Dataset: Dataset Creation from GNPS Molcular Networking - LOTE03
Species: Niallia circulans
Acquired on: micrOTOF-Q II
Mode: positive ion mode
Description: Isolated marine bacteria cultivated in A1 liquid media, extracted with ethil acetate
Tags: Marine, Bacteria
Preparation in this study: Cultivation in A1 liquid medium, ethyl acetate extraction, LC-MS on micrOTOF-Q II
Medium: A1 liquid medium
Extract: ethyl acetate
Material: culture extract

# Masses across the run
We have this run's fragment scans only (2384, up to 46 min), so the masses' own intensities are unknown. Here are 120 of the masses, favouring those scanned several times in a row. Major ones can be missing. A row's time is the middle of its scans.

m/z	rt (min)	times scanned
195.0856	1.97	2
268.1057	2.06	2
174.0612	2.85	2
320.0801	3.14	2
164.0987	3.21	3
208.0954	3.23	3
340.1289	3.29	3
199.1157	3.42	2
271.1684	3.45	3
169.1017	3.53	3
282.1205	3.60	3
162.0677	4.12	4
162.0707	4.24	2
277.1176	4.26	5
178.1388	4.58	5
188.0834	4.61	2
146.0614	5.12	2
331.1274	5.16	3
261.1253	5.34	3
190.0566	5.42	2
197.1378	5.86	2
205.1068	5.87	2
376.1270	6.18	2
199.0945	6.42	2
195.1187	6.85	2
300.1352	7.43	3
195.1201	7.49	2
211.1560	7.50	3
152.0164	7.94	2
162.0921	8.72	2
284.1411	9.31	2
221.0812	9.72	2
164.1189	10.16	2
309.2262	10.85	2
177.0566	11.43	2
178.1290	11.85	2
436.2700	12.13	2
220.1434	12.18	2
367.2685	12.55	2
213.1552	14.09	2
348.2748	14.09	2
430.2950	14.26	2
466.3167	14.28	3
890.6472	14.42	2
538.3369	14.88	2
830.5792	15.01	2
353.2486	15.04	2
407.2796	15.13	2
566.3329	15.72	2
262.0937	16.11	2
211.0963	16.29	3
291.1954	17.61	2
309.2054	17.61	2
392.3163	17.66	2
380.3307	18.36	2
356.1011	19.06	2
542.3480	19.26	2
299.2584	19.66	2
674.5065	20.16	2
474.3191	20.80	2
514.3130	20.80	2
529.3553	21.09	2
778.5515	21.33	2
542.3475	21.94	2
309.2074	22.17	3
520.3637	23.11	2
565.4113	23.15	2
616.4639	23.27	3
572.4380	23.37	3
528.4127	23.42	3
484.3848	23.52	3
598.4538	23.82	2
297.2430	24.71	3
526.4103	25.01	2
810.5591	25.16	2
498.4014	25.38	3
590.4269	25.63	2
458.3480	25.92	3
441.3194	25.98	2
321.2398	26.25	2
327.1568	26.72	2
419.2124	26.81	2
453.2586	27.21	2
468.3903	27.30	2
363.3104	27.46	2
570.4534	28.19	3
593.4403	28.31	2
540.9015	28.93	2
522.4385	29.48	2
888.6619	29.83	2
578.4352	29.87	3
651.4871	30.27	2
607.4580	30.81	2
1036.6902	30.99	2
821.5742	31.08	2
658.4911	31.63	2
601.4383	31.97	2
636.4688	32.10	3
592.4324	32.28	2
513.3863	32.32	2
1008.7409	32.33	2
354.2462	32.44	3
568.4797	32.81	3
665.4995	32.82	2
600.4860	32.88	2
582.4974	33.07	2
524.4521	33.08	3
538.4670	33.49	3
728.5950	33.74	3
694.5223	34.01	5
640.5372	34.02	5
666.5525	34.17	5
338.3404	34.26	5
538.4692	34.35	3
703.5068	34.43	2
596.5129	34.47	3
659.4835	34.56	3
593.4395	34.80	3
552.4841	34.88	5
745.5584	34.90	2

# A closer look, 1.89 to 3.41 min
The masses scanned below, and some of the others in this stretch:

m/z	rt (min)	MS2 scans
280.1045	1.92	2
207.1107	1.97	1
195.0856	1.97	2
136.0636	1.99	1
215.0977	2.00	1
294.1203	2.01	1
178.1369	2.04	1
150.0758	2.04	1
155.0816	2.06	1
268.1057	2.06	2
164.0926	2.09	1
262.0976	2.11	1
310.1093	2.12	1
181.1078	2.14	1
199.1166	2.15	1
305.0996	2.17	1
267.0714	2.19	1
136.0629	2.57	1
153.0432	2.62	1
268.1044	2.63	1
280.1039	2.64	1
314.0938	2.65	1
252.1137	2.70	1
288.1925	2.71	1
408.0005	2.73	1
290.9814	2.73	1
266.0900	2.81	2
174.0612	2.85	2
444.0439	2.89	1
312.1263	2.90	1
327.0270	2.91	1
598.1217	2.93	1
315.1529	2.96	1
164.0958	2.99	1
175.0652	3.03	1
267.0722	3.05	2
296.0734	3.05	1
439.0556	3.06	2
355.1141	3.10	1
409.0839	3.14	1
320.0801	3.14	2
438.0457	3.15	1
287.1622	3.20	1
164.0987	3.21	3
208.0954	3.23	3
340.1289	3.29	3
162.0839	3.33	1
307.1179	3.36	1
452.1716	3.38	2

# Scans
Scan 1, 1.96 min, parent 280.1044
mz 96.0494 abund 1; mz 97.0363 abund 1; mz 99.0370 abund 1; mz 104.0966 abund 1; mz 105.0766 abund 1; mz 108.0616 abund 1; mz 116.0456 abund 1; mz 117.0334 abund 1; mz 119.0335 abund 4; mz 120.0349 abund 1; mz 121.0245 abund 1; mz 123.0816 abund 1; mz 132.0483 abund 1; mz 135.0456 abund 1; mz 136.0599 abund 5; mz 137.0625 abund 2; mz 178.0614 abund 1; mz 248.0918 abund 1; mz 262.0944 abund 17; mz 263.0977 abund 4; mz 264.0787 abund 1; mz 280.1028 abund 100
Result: Likely formula C11H13N5O4 ([M+H]+, ion C11H14N5O4+). (p = 0.81).
Candidates for C11H13N5O4 [M+H]+, with the chance of each: CN1CCN(c2ccc([N+](=O)[O-])c3no[n+]([O-])c23)CC1, p=0.26; decoyinine, C=C1OC(CO)(n2cnc3c(N)ncnc32)C(O)C1O, p=0.19; Nc1ncnc2c1ncn2C1C(O)C2OC2(CO)C1O, p=0.09; Nc1ncnc2c1ncn2C1CC(C(=O)O)C(O)C1O, p=0.05; other, p=0.41
Fragment ions: 280.1028 C11H14N5O4+ precursor; 262.0944 C11H12N5O3+ loss of H2O; 136.0599 C4H10NO4+ loss of C7H4N4; 121.0245 C2H5N2O4+ loss of C9H9N3; 119.0335 C4H7O4+ loss of C7H7N5

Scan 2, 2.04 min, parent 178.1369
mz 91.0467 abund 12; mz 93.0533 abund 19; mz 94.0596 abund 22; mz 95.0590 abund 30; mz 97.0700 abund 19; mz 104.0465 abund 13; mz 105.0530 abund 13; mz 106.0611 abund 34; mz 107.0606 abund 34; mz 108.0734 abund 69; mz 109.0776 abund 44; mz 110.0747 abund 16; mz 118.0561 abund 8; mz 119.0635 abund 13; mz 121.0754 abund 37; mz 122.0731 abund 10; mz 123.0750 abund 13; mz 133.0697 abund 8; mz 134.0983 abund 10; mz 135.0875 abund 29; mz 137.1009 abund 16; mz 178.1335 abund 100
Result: Neutral losses: C3H9N to 119.0635, C5H8 to 110.0747. No confident formula. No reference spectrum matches.

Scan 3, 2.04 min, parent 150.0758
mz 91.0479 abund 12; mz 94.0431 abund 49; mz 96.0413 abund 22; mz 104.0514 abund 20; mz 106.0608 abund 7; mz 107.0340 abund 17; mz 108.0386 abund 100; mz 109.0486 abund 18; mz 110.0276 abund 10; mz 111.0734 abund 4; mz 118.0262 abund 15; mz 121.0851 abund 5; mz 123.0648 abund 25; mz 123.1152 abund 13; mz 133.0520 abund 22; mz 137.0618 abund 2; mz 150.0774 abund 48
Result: Neutral losses: HCN to 123.0648. By mass alone: 109.0486 C3H9O4+. No confident formula. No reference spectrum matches.

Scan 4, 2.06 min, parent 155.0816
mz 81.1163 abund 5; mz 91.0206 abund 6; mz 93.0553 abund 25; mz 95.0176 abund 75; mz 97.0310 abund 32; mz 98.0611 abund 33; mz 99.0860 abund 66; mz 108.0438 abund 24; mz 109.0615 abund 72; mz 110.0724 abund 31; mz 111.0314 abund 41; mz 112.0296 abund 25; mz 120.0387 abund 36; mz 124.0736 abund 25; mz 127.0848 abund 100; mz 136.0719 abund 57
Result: Likely formula C7H10N2O2 ([M+H]+, ion C7H11N2O2+). Much of the strong signal is not assigned to this ion.

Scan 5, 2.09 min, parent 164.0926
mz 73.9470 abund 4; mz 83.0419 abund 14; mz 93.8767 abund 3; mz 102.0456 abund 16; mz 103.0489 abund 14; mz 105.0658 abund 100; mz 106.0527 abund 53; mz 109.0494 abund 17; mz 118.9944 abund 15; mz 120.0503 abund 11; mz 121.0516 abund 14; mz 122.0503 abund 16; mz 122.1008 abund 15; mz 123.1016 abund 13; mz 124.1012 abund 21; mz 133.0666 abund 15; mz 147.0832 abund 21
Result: Ion formula probably C7H10N5+. A better scan would help confirm this. Much of the strong signal is not assigned to this ion.

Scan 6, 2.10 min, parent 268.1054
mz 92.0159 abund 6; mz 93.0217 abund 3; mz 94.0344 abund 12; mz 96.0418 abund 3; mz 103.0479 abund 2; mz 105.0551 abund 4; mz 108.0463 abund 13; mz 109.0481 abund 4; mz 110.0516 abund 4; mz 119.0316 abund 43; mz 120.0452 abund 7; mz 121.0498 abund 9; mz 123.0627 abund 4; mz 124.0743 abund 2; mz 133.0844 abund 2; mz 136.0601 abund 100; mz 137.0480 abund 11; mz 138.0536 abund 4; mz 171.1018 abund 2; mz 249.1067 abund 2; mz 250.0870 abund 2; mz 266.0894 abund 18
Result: Likely Adenosine, Nc1ncnc2c1ncn2C1OC(CO)C(O)C1O or a close isomer (C10H13N5O4, [M+H]+). (p = 0.80).
Candidates for C10H13N5O4 [M+H]+, with the chance of each: Adenosine, Nc1ncnc2c1ncn2C1OC(CO)C(O)C1O, p=0.27; 5-[(6-aminopurin-9-yl)methyl]oxolane-2,3,4-triol, Nc1ncnc2c1ncn2CC1OC(O)C(O)C1O, p=0.07; Nc1ncnc2c1ncn2C(C=O)OC(CO)CO, p=0.04; 5-(6-aminopurin-9-yl)-2,3,4-trihydroxypentanal, Nc1ncnc2c1ncn2CC(O)C(O)C(O)C=O, p=0.04; other, p=0.58
Fragment ions: 137.0480 C7H7NO2+•; 136.0601 C4H10NO4+ loss of C6H4N4; 121.0498 C4H9O4+ loss of C6H5N5; 120.0452 C7H6NO+ loss of C3H8N4O3

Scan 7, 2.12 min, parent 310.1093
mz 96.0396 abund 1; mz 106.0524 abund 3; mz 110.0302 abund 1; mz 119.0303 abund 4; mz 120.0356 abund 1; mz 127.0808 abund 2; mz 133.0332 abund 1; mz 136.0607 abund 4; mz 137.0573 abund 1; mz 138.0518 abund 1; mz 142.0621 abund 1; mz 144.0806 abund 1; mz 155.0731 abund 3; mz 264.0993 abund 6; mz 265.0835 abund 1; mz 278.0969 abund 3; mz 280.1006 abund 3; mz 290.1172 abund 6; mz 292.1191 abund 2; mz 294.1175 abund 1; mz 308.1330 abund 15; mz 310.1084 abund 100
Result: By mass alone: 144.0806 C10H10N+. No confident formula. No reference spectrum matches.

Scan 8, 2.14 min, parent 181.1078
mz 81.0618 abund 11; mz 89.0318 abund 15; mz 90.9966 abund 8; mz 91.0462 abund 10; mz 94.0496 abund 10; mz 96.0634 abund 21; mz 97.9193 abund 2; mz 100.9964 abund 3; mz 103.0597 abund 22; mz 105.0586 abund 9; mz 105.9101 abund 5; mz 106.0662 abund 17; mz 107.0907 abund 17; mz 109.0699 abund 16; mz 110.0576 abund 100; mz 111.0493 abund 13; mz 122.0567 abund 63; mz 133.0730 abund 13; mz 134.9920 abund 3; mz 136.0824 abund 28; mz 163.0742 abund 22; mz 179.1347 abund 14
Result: Neutral losses: C6H6 to 103.0597. By mass alone: 106.0662 C7H8N+. No confident formula. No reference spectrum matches.

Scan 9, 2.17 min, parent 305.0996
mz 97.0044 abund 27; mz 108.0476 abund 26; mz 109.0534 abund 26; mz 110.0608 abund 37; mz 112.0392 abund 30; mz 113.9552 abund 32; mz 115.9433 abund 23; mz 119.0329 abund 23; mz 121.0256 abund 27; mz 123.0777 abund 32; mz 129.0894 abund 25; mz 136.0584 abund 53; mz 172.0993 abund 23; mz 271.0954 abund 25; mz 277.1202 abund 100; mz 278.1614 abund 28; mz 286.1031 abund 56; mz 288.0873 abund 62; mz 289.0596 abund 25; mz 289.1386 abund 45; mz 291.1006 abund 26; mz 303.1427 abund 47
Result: By mass alone: 112.0392 C5H6NO2+, 110.0608 C6H8NO+. No confident formula. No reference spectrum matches.

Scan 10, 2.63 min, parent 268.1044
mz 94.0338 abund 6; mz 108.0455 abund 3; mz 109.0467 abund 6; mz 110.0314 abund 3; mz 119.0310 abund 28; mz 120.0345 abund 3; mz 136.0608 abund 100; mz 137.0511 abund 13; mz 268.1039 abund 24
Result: [M+H]+ of C10H13N5O4, probably Adenosine, Nc1ncnc2c1ncn2C1OC(CO)C(O)C1O. A better scan would help confirm this. (p = 0.72).
Candidates for C10H13N5O4 [M+H]+, with the chance of each: Adenosine, Nc1ncnc2c1ncn2C1OC(CO)C(O)C1O, p=0.72; other, p=0.28

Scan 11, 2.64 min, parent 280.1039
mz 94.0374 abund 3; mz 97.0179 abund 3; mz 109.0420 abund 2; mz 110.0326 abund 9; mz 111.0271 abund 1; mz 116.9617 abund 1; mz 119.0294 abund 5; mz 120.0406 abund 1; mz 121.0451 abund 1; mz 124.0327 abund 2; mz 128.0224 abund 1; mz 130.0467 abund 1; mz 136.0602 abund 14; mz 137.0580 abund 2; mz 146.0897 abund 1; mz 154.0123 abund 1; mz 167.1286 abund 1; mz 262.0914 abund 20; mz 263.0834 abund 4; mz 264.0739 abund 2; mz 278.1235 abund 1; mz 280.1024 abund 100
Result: Likely formula C11H13N5O4 ([M+H]+, ion C11H14N5O4+).

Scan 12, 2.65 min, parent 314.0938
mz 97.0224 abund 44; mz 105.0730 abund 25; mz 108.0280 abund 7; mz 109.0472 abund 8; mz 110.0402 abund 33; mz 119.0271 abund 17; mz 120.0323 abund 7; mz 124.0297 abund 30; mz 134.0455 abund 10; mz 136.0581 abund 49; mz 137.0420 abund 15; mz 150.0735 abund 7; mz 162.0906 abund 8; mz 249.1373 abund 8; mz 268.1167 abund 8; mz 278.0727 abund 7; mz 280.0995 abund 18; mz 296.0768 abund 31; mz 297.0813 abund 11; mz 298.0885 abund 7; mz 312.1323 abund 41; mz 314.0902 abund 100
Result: Neutral losses: 2 H2O to 278.0727. No confident formula. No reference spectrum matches.

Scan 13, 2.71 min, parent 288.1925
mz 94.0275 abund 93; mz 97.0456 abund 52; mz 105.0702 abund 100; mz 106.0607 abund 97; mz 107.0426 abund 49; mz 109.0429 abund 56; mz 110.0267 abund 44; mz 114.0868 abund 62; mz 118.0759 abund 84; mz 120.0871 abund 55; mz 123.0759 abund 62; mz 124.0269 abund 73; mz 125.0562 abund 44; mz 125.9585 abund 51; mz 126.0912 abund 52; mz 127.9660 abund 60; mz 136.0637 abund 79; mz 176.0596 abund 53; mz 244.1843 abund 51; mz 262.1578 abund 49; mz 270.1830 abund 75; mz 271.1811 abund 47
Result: Neutral losses: H2O to 270.1830. By mass alone: 105.0702 C8H9+. No confident formula. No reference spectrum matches.

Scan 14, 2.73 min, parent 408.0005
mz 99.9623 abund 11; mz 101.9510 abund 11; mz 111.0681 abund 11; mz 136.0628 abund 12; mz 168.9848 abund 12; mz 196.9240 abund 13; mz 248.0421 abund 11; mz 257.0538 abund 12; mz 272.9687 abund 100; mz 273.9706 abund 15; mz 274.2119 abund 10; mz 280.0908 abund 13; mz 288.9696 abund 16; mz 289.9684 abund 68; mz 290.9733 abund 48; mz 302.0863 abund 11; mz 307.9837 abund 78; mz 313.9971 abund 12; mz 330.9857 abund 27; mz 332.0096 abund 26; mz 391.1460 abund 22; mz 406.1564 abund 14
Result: Formula candidates: C15H10F3KN3O3S+ 0.79. The first would be C15H10F3N3O3S as [M+K]+. Assuming C15H10F3KN3O3S+: assigned product ions: 248.0421 C12H5F3N3+, 99.9623 CH3KNS+. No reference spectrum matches.

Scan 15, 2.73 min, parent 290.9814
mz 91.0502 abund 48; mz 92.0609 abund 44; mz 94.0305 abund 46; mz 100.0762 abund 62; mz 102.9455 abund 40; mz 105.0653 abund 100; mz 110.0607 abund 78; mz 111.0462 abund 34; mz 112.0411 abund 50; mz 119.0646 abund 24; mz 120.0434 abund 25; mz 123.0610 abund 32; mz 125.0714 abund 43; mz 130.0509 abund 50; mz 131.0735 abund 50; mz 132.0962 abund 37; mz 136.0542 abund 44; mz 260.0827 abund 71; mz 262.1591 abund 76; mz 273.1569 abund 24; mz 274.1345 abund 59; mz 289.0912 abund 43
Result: No confident formula. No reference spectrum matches.

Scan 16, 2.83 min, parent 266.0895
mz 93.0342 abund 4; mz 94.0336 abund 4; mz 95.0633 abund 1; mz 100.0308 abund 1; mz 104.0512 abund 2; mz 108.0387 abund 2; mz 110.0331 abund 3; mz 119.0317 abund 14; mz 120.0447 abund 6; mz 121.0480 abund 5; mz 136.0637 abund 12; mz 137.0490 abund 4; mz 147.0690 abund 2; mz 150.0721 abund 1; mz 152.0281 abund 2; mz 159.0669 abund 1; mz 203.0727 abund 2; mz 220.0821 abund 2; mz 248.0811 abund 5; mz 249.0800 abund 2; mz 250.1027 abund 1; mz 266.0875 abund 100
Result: By mass alone: 93.0342 C6H5O+. No confident formula. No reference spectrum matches.

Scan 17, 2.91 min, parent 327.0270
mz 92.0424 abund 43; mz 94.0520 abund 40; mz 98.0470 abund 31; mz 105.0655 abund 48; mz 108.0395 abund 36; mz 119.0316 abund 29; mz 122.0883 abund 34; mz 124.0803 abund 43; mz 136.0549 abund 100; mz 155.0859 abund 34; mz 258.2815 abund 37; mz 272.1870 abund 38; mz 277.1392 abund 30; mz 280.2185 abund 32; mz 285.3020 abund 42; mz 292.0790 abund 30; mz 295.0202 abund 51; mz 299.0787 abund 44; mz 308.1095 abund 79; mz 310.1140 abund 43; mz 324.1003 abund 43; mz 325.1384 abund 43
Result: By mass alone: 105.0655 C3H9N2O2+. No confident formula. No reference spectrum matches.

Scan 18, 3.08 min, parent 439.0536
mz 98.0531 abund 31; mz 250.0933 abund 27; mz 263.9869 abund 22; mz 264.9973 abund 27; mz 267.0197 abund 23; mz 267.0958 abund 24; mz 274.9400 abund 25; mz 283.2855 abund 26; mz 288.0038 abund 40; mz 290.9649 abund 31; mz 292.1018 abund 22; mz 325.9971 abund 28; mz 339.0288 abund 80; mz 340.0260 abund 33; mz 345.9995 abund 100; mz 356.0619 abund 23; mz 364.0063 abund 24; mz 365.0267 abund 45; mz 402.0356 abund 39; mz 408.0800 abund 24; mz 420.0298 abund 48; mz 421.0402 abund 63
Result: No confident formula. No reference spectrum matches.

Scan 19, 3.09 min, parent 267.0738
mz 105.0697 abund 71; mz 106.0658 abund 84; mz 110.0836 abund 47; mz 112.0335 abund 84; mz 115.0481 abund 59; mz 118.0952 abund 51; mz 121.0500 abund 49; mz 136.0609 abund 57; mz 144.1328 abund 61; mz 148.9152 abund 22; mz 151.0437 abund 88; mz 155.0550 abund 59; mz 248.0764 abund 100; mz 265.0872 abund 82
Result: By mass alone: 106.0658 C7H8N+, 105.0697 C8H9+. No confident formula. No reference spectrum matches.

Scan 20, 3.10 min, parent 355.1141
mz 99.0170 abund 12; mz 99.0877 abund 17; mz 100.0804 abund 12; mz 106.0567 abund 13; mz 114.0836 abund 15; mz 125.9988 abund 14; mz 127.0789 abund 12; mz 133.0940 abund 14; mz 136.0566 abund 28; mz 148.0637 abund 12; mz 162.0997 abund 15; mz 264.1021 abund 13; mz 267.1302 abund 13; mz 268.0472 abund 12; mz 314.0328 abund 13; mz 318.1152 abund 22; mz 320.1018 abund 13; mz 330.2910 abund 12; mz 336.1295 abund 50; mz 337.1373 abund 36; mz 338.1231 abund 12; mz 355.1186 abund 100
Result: No confident formula. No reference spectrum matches.

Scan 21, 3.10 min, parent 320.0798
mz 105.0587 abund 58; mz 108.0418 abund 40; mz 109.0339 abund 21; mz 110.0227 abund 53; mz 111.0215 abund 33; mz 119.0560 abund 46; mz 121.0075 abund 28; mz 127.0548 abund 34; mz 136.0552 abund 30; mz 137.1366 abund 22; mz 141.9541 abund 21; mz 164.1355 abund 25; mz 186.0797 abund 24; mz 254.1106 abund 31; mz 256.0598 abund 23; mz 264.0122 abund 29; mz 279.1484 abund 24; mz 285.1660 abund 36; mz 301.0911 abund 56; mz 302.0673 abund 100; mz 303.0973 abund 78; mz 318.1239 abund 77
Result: By mass alone: 127.0548 C10H7+. No confident formula. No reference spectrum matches.

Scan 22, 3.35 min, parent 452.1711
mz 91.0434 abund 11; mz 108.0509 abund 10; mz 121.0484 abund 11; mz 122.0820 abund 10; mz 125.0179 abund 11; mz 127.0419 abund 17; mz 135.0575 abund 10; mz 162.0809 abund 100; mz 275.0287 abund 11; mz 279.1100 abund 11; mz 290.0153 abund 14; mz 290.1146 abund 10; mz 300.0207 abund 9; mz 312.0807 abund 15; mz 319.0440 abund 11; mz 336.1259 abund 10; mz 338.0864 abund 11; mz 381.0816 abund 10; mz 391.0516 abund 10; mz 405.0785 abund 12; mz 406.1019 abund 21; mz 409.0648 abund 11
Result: By mass alone: 122.0820 C4H12NO3+. No confident formula. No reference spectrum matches.

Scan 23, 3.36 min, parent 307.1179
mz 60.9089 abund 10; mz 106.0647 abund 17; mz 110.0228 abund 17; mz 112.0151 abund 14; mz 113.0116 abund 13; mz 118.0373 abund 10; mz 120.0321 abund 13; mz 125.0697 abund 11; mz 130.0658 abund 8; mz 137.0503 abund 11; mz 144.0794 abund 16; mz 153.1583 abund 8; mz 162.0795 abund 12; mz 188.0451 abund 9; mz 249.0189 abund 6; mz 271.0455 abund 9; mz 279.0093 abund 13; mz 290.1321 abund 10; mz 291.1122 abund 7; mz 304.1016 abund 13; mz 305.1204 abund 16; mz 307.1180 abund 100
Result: By mass alone: 130.0658 C9H8N+, 106.0647 C7H8N+. No confident formula. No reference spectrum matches.

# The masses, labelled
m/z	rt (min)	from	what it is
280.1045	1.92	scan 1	probably C11H13N5O4 [M+H]+
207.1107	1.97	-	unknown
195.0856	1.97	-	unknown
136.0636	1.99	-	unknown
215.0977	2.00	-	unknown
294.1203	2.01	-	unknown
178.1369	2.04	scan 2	unknown
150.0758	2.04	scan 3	unknown
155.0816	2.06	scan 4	probably C7H10N2O2 [M+H]+ (the spectrum may be mixed)
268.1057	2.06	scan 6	likely Adenosine or an isomer, C10H13N5O4 [M+H]+
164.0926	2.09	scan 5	tentatively C7H10N5+ (the spectrum may be mixed)
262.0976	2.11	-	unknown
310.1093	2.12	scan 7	unknown
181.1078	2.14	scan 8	unknown
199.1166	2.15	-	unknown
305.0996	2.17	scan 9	unknown
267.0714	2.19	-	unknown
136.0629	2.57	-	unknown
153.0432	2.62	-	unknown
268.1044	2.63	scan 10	likely Adenosine, C10H13N5O4 [M+H]+
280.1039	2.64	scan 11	probably C11H13N5O4 [M+H]+
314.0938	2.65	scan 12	unknown
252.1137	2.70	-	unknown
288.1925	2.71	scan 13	unknown
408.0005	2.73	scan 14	unknown
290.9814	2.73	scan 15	unknown
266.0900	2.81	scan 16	unknown
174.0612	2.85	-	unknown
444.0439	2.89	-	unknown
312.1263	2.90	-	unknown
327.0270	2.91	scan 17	unknown
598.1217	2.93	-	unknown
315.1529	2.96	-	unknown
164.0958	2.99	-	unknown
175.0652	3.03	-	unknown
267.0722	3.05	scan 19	unknown
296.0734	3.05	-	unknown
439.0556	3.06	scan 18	unknown
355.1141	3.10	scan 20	unknown
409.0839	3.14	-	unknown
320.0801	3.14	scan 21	unknown
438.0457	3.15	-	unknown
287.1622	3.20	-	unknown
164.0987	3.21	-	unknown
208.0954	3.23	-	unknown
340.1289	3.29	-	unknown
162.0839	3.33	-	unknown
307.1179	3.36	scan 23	unknown
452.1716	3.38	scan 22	unknown